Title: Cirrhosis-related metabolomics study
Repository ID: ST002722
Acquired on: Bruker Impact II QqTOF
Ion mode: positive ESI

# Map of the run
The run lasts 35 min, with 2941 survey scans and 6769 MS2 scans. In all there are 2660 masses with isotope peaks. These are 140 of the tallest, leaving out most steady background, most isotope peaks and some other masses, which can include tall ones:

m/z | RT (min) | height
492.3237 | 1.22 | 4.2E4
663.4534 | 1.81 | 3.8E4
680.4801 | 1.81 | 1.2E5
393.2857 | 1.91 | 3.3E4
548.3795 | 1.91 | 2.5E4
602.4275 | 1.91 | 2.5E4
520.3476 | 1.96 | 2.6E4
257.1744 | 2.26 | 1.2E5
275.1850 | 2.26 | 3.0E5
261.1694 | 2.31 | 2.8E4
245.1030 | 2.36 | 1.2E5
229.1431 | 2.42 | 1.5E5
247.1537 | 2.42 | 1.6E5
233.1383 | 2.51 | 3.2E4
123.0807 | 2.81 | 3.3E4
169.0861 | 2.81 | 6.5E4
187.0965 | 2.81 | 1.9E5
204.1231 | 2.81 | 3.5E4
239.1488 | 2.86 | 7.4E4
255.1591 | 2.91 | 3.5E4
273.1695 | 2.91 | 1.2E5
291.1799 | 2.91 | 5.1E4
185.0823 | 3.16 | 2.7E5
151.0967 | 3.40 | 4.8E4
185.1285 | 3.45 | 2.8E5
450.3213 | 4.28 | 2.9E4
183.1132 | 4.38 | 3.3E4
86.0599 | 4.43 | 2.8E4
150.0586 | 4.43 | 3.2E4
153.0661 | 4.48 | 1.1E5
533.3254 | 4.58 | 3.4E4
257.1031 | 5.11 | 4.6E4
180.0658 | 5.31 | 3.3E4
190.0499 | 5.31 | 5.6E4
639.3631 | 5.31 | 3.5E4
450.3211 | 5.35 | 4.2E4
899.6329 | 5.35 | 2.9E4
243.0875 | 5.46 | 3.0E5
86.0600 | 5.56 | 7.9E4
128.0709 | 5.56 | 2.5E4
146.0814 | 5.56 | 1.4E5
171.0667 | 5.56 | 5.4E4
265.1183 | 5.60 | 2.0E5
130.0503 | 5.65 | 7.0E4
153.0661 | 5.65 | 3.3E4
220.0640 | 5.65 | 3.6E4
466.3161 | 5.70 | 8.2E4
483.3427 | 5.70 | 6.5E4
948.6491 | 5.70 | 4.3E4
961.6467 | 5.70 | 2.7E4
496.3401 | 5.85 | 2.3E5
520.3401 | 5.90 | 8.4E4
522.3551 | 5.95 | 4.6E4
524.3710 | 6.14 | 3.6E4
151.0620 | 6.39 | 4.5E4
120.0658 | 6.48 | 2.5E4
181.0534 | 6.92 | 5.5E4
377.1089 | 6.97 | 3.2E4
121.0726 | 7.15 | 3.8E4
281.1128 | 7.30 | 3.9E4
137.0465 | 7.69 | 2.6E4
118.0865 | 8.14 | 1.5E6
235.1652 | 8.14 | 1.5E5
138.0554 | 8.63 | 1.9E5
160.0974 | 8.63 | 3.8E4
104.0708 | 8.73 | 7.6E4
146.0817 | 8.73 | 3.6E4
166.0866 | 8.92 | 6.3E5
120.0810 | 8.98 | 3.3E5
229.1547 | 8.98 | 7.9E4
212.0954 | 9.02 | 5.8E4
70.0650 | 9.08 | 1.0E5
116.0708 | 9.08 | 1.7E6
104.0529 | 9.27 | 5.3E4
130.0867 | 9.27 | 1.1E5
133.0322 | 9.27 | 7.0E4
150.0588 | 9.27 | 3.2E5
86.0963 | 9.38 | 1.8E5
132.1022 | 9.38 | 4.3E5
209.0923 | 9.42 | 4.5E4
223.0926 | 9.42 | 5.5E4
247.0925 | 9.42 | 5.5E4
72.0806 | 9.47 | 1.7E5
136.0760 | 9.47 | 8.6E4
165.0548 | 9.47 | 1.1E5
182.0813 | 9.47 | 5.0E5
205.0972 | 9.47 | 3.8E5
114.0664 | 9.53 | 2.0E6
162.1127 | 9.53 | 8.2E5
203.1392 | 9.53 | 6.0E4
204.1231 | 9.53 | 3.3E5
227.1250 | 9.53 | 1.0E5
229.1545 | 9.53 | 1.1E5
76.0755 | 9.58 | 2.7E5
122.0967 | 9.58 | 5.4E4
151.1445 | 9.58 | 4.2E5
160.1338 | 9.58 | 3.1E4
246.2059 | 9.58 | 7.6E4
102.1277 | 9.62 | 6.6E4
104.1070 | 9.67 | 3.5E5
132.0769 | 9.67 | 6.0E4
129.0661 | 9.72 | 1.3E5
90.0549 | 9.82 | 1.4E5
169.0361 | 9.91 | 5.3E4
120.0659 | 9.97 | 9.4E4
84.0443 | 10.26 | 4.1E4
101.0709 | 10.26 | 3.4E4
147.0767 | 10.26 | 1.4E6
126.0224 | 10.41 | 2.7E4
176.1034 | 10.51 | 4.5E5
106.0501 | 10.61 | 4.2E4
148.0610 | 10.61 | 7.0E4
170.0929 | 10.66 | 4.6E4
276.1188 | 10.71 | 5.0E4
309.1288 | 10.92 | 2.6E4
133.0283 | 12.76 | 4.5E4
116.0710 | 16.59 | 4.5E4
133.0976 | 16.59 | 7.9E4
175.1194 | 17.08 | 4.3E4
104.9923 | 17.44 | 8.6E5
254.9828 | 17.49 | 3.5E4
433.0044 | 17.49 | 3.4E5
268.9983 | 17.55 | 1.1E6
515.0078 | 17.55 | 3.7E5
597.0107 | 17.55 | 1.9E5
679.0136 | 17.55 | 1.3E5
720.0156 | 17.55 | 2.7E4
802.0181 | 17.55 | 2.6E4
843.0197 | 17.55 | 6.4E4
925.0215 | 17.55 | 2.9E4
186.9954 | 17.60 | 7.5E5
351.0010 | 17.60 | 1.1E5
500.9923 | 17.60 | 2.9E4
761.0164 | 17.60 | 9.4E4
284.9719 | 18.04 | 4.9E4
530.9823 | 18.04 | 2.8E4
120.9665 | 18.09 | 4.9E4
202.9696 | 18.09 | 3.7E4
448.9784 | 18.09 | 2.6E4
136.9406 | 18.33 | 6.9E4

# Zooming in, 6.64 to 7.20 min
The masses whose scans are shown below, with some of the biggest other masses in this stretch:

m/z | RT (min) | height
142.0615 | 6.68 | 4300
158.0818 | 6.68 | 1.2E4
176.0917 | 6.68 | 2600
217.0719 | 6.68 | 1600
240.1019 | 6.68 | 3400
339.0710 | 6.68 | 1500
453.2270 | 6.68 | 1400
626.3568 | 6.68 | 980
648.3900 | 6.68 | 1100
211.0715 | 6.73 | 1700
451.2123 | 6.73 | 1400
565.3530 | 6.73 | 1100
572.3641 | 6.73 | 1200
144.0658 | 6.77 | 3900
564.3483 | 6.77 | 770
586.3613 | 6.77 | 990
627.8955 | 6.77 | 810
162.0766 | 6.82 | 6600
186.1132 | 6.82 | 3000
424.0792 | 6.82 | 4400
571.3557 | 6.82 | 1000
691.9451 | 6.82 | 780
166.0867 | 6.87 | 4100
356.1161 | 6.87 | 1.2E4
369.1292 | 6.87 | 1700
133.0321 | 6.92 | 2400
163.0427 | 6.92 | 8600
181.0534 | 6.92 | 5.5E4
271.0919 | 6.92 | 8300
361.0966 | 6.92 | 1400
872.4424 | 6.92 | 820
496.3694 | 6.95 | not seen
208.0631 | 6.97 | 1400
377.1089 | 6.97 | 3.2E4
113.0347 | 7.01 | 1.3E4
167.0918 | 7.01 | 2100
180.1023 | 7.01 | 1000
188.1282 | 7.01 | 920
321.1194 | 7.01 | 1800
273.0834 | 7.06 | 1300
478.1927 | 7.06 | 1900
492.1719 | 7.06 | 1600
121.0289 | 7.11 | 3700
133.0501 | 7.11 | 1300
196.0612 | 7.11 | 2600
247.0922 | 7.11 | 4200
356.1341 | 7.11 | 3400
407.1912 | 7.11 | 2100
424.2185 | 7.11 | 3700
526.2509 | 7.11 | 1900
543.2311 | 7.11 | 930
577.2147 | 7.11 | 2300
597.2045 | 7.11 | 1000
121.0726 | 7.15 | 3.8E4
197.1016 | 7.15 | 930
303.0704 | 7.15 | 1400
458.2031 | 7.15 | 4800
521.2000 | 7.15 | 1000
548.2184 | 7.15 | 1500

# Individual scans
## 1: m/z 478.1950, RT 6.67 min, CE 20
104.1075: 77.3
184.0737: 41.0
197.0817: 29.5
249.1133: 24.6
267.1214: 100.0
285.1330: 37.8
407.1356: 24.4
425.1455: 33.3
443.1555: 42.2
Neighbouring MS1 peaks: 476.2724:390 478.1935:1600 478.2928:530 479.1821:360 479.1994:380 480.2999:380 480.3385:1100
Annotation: Tentative formulas, best first: C20H32NO12+ 0.25. Precursor loses H2O + NH3 to 443.1555. Fragments with one fitting formula: 104.1075 C5H14NO+.

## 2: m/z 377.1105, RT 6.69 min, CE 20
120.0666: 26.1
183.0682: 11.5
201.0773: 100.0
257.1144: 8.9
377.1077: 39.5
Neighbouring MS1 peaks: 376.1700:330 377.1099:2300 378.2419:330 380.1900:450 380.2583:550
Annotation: Likely formula C16H16N4O7 ([M+H]+, ion C16H17N4O7+). This scan alone may not settle the call.
Fragment ions:
- 120.0666 C4H10NO3+
- 201.0773 C10H9N4O+ loss of C6H8O6
- 377.1077 precursor
Ranked candidates for C16H16N4O7 [M+H]+:
- O=C(O)C1OC(OCc2nnc3c4ccccc4cnn23)C(O)C(O)C1O (in silico) 15%
- other 85%

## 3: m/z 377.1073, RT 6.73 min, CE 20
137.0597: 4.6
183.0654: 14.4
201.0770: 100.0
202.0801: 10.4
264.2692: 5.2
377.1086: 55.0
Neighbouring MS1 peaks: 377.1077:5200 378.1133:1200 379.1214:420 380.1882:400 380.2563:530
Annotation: Likely formula C16H16N4O7 ([M+H]+, ion C16H17N4O7+). This scan alone may not settle the call.
Fragment ions:
- 137.0597 C8H9O2+
- 201.0770 C10H9N4O+ loss of C6H8O6
- 377.1086 precursor
Ranked candidates for C16H16N4O7 [M+H]+:
- O=C(O)C1OC(OCc2nnc3c4ccccc4cnn23)C(O)C(O)C1O (in silico) 15%
- other 85%

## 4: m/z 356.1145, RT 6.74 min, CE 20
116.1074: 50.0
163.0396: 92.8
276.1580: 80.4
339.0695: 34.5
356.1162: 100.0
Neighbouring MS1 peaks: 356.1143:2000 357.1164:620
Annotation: [M+H]+ of C16H21NO6S, probably 4-Hydroxypropanolol-sulfate, CC(C)NCC(O)COc1ccc(OS(=O)(=O)O)c2ccccc12. Class: Naphthalenes. This scan alone may not settle the call.
Fragment ions:
- 116.1074 C6H14NO+ from *CC(O)CNC(C)C
- 163.0396 C9H7O3+ loss of C7H15NO3S
- 276.1580 C16H22NO3+ from *Oc1ccc(OCC(O)CNC(C)C)c2ccccc12
- 356.1162 precursor
Ranked candidates for C16H21NO6S [M+H]+:
- 4-Hydroxypropanolol-sulfate, CC(C)NCC(O)COc1ccc(OS(=O)(=O)O)c2ccccc12 80%
- other 20%

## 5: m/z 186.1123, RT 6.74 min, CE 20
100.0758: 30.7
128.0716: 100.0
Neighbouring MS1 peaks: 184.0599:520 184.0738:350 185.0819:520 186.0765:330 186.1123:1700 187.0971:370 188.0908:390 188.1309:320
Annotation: Likely formula C9H15NO3 ([M+H]+, ion C9H16NO3+). Class: Carboxylic acids and derivatives.
Fragment ions:
- 100.0758 C5H10NO+ loss of C4H6O2
- 128.0716 C6H10NO2+ loss of C3H6O
Ranked candidates for C9H15NO3 [M+H]+:
- CC(=O)CCN1CCCC1C(=O)O (in silico) 18%
- other 82%

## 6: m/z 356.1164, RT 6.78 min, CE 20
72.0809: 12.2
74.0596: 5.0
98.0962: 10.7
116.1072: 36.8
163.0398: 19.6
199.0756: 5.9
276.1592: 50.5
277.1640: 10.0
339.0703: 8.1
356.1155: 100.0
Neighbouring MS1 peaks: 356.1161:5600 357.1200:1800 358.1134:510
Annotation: Level 3: C16H21NO6S | [M+H]+ | 4-Hydroxypropanolol-sulfate or isomer | CC(C)NCC(O)COc1ccc(OS(=O)(=O)O)c2ccccc12. Belongs to Benzenoids > Naphthalenes.
Fragment ions:
- 72.0809 C4H10N+
- 74.0596 C3H8NO+
- 98.0962 C6H12N+
- 116.1072 C6H14NO+
- 199.0756 C13H11O2+
- 276.1592 C16H22NO3+ loss of SO3
- 356.1155 precursor

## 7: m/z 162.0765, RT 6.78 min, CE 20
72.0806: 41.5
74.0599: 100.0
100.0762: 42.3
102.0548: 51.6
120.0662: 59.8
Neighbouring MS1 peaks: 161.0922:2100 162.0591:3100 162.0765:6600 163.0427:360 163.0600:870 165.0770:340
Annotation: Likely formula C6H11NO4 ([M+H]+, ion C6H12NO4+). Class: Carboxylic acids and derivatives.
Fragment ions:
- 72.0806 C4H10N+ loss of C2H2O4
- 74.0599 C3H8NO+ loss of C3H4O3
- 100.0762 C5H10NO+ loss of CH2O3
- 102.0548 C4H8NO2+ loss of C2H4O2
- 120.0662 C4H10NO3+ loss of C2H2O

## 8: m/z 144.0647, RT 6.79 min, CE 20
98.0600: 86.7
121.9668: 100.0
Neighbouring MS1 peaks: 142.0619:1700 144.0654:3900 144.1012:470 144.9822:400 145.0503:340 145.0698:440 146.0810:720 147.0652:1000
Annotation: The ion is C6H10NO3+. Much of the strong signal is not assigned to this ion.

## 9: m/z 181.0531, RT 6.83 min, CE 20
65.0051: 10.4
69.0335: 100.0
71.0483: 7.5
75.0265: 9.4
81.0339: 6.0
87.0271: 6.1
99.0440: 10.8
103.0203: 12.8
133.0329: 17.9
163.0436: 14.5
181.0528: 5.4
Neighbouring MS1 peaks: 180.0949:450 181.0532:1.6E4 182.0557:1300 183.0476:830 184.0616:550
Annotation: Likely formula C6H12O4S ([M+H]+, ion C6H13O4S+).
Fragment ions:
- 65.0051 CH5OS+ loss of C5H8O3
- 69.0335 C4H5O+
- 71.0483 C4H7O+ loss of C2H6O3S
- 75.0265 C3H7S+ loss of C3H6O4
- 81.0339 C5H5O+
- 87.0271 C4H7S+ loss of C2H6O4
- 99.0440 C5H7O2+
- 103.0203 C4H7OS+ loss of C2H6O3
- 133.0329 C5H9O2S+ loss of CH4O2
- 163.0436 C6H11O3S+ loss of H2O
- 181.0528 precursor
Ranked candidates for C6H12O4S [M+H]+:
- C[S+]([O-])C=CC(O)C(O)CO (in silico) 7%
- 5-(hydroxymethyl)-3-methylsulfanyloxolane-2,4-diol, CSC1C(O)OC(CO)C1O 4%
- 2-(hydroxymethyl)-4-methylsulfanyloxolane-3,4-diol, CSC1(O)COC(CO)C1O 3%
- other 86%

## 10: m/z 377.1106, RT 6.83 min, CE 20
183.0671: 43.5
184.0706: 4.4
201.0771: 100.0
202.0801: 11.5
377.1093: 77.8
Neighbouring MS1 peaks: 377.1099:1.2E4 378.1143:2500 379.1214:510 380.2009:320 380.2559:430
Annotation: Likely formula C16H16N4O7 ([M+H]+, ion C16H17N4O7+).
Fragment ions:
- 201.0771 C10H9N4O+ loss of C6H8O6
- 377.1093 precursor
Ranked candidates for C16H16N4O7 [M+H]+:
- O=C(O)C1OC(OCc2nnc3c4ccccc4cnn23)C(O)C(O)C1O (in silico) 21%
- other 79%

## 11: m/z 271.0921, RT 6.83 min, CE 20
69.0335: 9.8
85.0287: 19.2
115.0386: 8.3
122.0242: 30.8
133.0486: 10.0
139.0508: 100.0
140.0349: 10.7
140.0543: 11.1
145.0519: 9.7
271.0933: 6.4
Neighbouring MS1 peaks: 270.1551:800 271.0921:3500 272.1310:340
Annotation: Likely formula C11H14N2O6 ([M+H]+, ion C11H15N2O6+).
Fragment ions:
- 69.0335 C4H5O+
- 85.0287 C4H5O2+ loss of C7H10N2O4
- 115.0386 C5H7O3+ loss of C6H8N2O3
- 122.0242 C6H4NO2+ loss of C5H11NO4
- 133.0486 C5H9O4+ loss of C6H6N2O2
- 139.0508 C6H7N2O2+ loss of C5H8O4
- 140.0349 C6H6NO3+ loss of C5H9NO3
- 271.0933 precursor
Ranked candidates for C11H14N2O6 [M+H]+:
- 1 Beta-ribofuranosylpyridin-4-one 3-carboxamide, NC(=O)c1cn(C2OC(CO)C(O)C2O)ccc1=O 12%
- other 88%

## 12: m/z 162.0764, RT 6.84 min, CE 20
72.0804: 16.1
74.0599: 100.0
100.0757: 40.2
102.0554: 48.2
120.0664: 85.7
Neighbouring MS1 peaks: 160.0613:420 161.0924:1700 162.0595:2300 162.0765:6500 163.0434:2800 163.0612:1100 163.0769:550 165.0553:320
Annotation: Likely formula C6H11NO4 ([M+H]+, ion C6H12NO4+). Class: Carboxylic acids and derivatives.
Fragment ions:
- 72.0804 C4H10N+ loss of C2H2O4
- 74.0599 C3H8NO+ loss of C3H4O3
- 100.0757 C5H10NO+ loss of CH2O3
- 102.0554 C4H8NO2+ loss of C2H4O2
- 120.0664 C4H10NO3+ loss of C2H2O

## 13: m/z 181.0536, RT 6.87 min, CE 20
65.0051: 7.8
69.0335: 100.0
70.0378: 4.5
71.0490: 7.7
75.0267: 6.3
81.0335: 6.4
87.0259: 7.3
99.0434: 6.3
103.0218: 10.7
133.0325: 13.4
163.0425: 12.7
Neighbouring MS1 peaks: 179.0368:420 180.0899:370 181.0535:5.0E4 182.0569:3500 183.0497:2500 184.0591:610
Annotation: Likely formula C6H12O4S ([M+H]+, ion C6H13O4S+).
Fragment ions:
- 65.0051 CH5OS+ loss of C5H8O3
- 69.0335 C4H5O+
- 71.0490 C4H7O+ loss of C2H6O3S
- 75.0267 C3H7S+ loss of C3H6O4
- 81.0335 C5H5O+
- 87.0259 C4H7S+ loss of C2H6O4
- 99.0434 C5H7O2+
- 103.0218 C4H7OS+ loss of C2H6O3
- 133.0325 C5H9O2S+ loss of CH4O2
- 163.0425 C6H11O3S+ loss of H2O

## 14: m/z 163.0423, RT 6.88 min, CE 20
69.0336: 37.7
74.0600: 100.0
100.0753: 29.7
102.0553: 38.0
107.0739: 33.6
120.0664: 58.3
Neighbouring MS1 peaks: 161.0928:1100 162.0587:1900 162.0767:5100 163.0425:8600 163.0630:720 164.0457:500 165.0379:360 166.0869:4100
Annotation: Elutes with scan 9, whose fragments include this mass, so it may be a piece formed before the scan. From this scan alone: The ion is C6H11O3S+. This ion alone may not settle the call. Much of the strong signal is not assigned to this ion.

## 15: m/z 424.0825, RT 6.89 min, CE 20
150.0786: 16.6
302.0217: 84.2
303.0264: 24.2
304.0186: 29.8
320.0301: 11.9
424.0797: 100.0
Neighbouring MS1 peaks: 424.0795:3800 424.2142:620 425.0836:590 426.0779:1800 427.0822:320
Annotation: Tentative formulas, best first: C17H18N3O8S+ 0.13.

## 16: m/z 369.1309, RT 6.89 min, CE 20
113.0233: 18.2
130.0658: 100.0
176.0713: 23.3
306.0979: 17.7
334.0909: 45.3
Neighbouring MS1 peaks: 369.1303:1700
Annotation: Tentative formulas, best first: C16H21N2O8+ 0.13.

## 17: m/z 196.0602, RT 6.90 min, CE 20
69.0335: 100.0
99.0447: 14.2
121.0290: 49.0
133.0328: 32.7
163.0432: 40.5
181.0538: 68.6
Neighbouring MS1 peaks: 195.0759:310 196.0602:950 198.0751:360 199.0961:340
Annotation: Tentative composition C9H10NO4+.
Fragment ions:
- 69.0335 C4H5O+ loss of C5H5NO3
- 99.0447 C5H7O2+ loss of C4H3NO2
- 121.0290 C7H5O2+ loss of C2H5NO2

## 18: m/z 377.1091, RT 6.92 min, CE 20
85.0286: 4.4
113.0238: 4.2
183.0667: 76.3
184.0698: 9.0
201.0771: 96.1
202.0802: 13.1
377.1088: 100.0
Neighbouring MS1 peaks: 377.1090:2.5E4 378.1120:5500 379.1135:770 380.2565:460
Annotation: Likely formula C16H16N4O7 ([M+H]+, ion C16H17N4O7+).
Fragment ions:
- 85.0286 C4H5O2+
- 113.0238 C5H5O3+
- 201.0771 C10H9N4O+ loss of C6H8O6
- 377.1088 precursor
Ranked candidates for C16H16N4O7 [M+H]+:
- O=C(O)C1OC(OCc2nnc3c4ccccc4cnn23)C(O)C(O)C1O (in silico) 21%
- other 79%

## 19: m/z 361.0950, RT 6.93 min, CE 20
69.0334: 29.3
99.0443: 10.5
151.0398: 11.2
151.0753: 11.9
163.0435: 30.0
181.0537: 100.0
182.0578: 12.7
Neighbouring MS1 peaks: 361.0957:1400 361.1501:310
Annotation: The ion at 181.0537 would be the monomer if this is a proton-bound dimer. Tentative formulas, best first: C15H21O8S+ 0.48.

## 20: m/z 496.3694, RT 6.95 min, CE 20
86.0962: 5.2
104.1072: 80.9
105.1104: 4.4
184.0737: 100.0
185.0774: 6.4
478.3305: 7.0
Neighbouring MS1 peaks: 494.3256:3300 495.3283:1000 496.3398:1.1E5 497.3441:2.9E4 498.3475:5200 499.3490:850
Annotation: Fragments with one fitting formula: 104.1072 C5H14NO+, 86.0962 C5H12N+.

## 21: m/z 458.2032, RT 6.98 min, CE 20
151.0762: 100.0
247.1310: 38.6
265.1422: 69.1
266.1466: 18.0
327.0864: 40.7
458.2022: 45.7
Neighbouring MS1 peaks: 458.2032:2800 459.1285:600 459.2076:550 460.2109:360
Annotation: Tentatively gamma-CEHC glucuronide, Cc1c(OC2OC(C(=O)O)C(O)C(O)C2O)cc2c(c1C)OC(C)(CCC(=O)O)CC2 or a related isomer (C21H28O10, [M+NH4]+).
Fragment ions:
- 151.0762 C9H11O2+
- 247.1310 C15H19O3+
- 265.1422 C15H21O4+ loss of C6H11NO6
- 327.0864 C18H15O6+
- 458.2022 precursor
Ranked candidates for C21H28O10 [M+NH4]+:
- gamma-CEHC glucuronide, Cc1c(OC2OC(C(=O)O)C(O)C(O)C2O)cc2c(c1C)OC(C)(CCC(=O)O)CC2 33%
- other 67%

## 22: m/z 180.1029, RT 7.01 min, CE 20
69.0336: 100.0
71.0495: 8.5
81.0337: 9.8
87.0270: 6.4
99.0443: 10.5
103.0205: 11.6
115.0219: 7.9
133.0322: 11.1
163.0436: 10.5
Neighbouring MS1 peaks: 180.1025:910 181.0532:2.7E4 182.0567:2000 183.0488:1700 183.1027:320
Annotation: Tentative formulas, best first: C10H14NO2+ 0.18.

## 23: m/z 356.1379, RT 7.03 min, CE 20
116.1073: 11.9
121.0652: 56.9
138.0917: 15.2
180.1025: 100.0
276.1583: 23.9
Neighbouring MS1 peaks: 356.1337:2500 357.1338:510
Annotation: Tentative formulas, best first: C13H26NO8S+ 0.13.

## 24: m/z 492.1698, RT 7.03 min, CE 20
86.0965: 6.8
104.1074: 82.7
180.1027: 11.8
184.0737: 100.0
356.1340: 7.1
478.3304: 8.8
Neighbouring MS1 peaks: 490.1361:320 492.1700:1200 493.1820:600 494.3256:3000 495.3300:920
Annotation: Tentative formulas, best first: C20H30NO13+ 0.25; C24H30NO8S+ 0.22. Fragments with one fitting formula: 104.1074 C5H14NO+, 86.0965 C5H12N+.

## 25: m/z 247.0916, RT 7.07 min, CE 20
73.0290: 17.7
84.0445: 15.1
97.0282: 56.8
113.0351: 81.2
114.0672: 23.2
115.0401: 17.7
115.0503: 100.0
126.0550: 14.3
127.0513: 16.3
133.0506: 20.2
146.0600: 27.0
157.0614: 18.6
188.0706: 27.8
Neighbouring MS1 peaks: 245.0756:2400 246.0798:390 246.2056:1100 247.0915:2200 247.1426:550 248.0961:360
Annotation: [M+H]+ of C9H14N2O6; best candidate, uncertain: 5,6-Dihydrouridine, O=C1CCN(C2OC(CO)C(O)C2O)C(=O)N1.
Fragment ions:
- 73.0290 C3H5O2+ loss of C6H10N2O4
- 84.0445 C4H6NO+ loss of C5H9NO5
- 97.0282 C5H5O2+ loss of C4H10N2O4
- 113.0351 C4H5N2O2+ loss of C5H10O4
- 115.0503 C4H7N2O2+ loss of C5H8O4
- 126.0550 C6H8NO2+ loss of C3H7NO4
- 127.0513 C5H7N2O2+ loss of C4H8O4
- 133.0506 C5H9O4+ loss of C4H6N2O2
- 157.0614 C6H9N2O3+ loss of C3H6O3
Ranked candidates for C9H14N2O6 [M+H]+:
- 5,6-Dihydrouridine, O=C1CCN(C2OC(CO)C(O)C2O)C(=O)N1 53%
- other 47%

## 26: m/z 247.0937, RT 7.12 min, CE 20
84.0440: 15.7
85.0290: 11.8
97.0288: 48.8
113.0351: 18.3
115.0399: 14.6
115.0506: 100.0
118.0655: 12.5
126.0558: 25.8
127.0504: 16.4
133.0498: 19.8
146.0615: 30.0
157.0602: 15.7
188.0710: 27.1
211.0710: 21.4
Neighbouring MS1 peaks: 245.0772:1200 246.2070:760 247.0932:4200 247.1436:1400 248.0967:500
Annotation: [M+H]+ of C9H14N2O6; best candidate, uncertain: 5,6-Dihydrouridine, O=C1CCN(C2OC(CO)C(O)C2O)C(=O)N1.
Fragment ions:
- 84.0440 C4H6NO+ loss of C5H9NO5
- 85.0290 C4H5O2+ loss of C5H10N2O4
- 97.0288 C5H5O2+ loss of C4H10N2O4
- 113.0351 C4H5N2O2+ loss of C5H10O4
- 115.0399 C5H7O3+ loss of C4H8N2O3
- 115.0506 C4H7N2O2+ loss of C5H8O4
- 118.0655 C8H8N+
- 126.0558 C6H8NO2+ loss of C3H7NO4
- 127.0504 C5H7N2O2+ loss of C4H8O4
- 133.0498 C5H9O4+ loss of C4H6N2O2
- 157.0602 C6H9N2O3+ loss of C3H6O3
- 211.0710 C9H11N2O4+ loss of 2 H2O
Ranked candidates for C9H14N2O6 [M+H]+:
- 5,6-Dihydrouridine, O=C1CCN(C2OC(CO)C(O)C2O)C(=O)N1 54%
- other 46%

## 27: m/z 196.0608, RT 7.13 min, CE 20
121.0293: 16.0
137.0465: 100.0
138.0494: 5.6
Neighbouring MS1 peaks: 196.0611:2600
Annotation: Likely formula C9H9NO4 ([M+H]+, ion C9H10NO4+).
Fragment ions:
- 121.0293 C7H5O2+ loss of C2H5NO2

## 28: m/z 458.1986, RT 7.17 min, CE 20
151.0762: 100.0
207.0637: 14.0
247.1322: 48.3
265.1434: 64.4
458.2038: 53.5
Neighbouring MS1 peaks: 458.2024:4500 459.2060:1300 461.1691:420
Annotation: Likely formula C21H28O10 ([M+NH4]+, ion C21H32NO10+). Class: Organooxygen compounds.
Fragment ions:
- 151.0762 C9H11O2+
- 207.0637 C11H11O4+
- 247.1322 C15H19O3+
- 265.1434 C15H21O4+ loss of C6H11NO6
- 458.2038 precursor
Ranked candidates for C21H28O10 [M+NH4]+:
- gamma-CEHC glucuronide, Cc1c(OC2OC(C(=O)O)C(O)C(O)C2O)cc2c(c1C)OC(C)(CCC(=O)O)CC2 45%
- other 55%

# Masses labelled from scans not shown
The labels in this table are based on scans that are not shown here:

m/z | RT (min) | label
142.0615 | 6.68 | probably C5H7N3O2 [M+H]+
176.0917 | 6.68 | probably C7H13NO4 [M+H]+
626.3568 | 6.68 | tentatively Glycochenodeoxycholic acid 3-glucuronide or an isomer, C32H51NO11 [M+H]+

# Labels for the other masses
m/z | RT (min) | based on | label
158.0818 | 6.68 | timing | probably [M+H-H2O]+ of the molecule that gives 176.0917 (C7H13NO4)
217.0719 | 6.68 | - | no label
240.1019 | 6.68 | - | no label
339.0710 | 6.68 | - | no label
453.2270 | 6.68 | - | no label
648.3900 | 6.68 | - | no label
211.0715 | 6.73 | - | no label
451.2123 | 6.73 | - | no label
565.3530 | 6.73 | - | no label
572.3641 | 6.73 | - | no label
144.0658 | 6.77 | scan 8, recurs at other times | probably C6H10NO3+ (the spectrum may be mixed) (perhaps background, or a peak's tail)
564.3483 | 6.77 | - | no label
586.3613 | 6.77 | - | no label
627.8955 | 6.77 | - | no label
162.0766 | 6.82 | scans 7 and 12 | probably C6H11NO4 [M+H]+
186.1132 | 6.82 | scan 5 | probably C9H15NO3 [M+H]+
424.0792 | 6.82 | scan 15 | no label
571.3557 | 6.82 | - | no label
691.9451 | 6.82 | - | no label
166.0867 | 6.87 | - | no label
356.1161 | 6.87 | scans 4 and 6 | likely 4-Hydroxypropanolol-sulfate, C16H21NO6S [M+H]+
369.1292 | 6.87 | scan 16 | no label
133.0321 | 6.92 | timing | probably an in-source fragment of the molecule that gives 181.0534 (C6H12O4S)
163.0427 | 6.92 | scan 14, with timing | C6H11O3S+, probably an in-source fragment of the molecule that gives 181.0534 (C6H12O4S)
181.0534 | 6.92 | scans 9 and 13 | probably C6H12O4S [M+H]+
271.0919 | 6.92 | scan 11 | probably C11H14N2O6 [M+H]+
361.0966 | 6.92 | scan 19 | no label
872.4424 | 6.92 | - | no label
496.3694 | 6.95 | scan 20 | no label
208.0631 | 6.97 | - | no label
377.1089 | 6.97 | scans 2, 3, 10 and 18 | probably C16H16N4O7 [M+H]+
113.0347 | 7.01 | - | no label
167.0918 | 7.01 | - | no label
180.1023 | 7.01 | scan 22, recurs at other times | no label (perhaps background, or a peak's tail)
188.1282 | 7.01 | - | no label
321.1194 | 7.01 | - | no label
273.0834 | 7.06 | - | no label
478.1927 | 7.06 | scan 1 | no label
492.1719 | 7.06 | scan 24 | no label
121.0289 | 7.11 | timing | probably an in-source fragment of the molecule that gives 196.0612 (C9H9NO4)
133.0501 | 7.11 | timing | probably an in-source fragment of the molecule that gives 247.0922 (tentatively 5,6-Dihydrouridine)
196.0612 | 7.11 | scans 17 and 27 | probably C9H9NO4 [M+H]+
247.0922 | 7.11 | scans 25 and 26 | tentatively 5,6-Dihydrouridine, C9H14N2O6 [M+H]+
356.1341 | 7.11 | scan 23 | no label
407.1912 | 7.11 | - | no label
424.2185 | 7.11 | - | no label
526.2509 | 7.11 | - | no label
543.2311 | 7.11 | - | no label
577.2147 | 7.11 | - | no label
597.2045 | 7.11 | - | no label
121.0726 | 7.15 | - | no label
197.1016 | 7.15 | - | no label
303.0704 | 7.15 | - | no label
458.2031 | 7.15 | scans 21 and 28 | tentatively gamma-CEHC glucuronide or an isomer, C21H28O10 [M+NH4]+
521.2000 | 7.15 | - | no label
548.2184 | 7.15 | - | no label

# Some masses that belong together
- At 6.68 min, 2 masses probably come from one molecule, C7H13NO4: 176.0917 [M+H]+ and 158.0818 [M+H-H2O]+.
- At 6.92 min, 3 masses probably come from one molecule, C6H12O4S: 181.0534 [M+H]+, 133.0321 fragment and 163.0427 fragment.
- At 7.11 min, 2 masses probably come from one molecule, tentatively 5,6-Dihydrouridine (C9H14N2O6): 247.0922 [M+H]+ and 133.0501 fragment.
- At 7.11 min, 2 masses probably come from one molecule, C9H9NO4: 196.0612 [M+H]+ and 121.0289 fragment.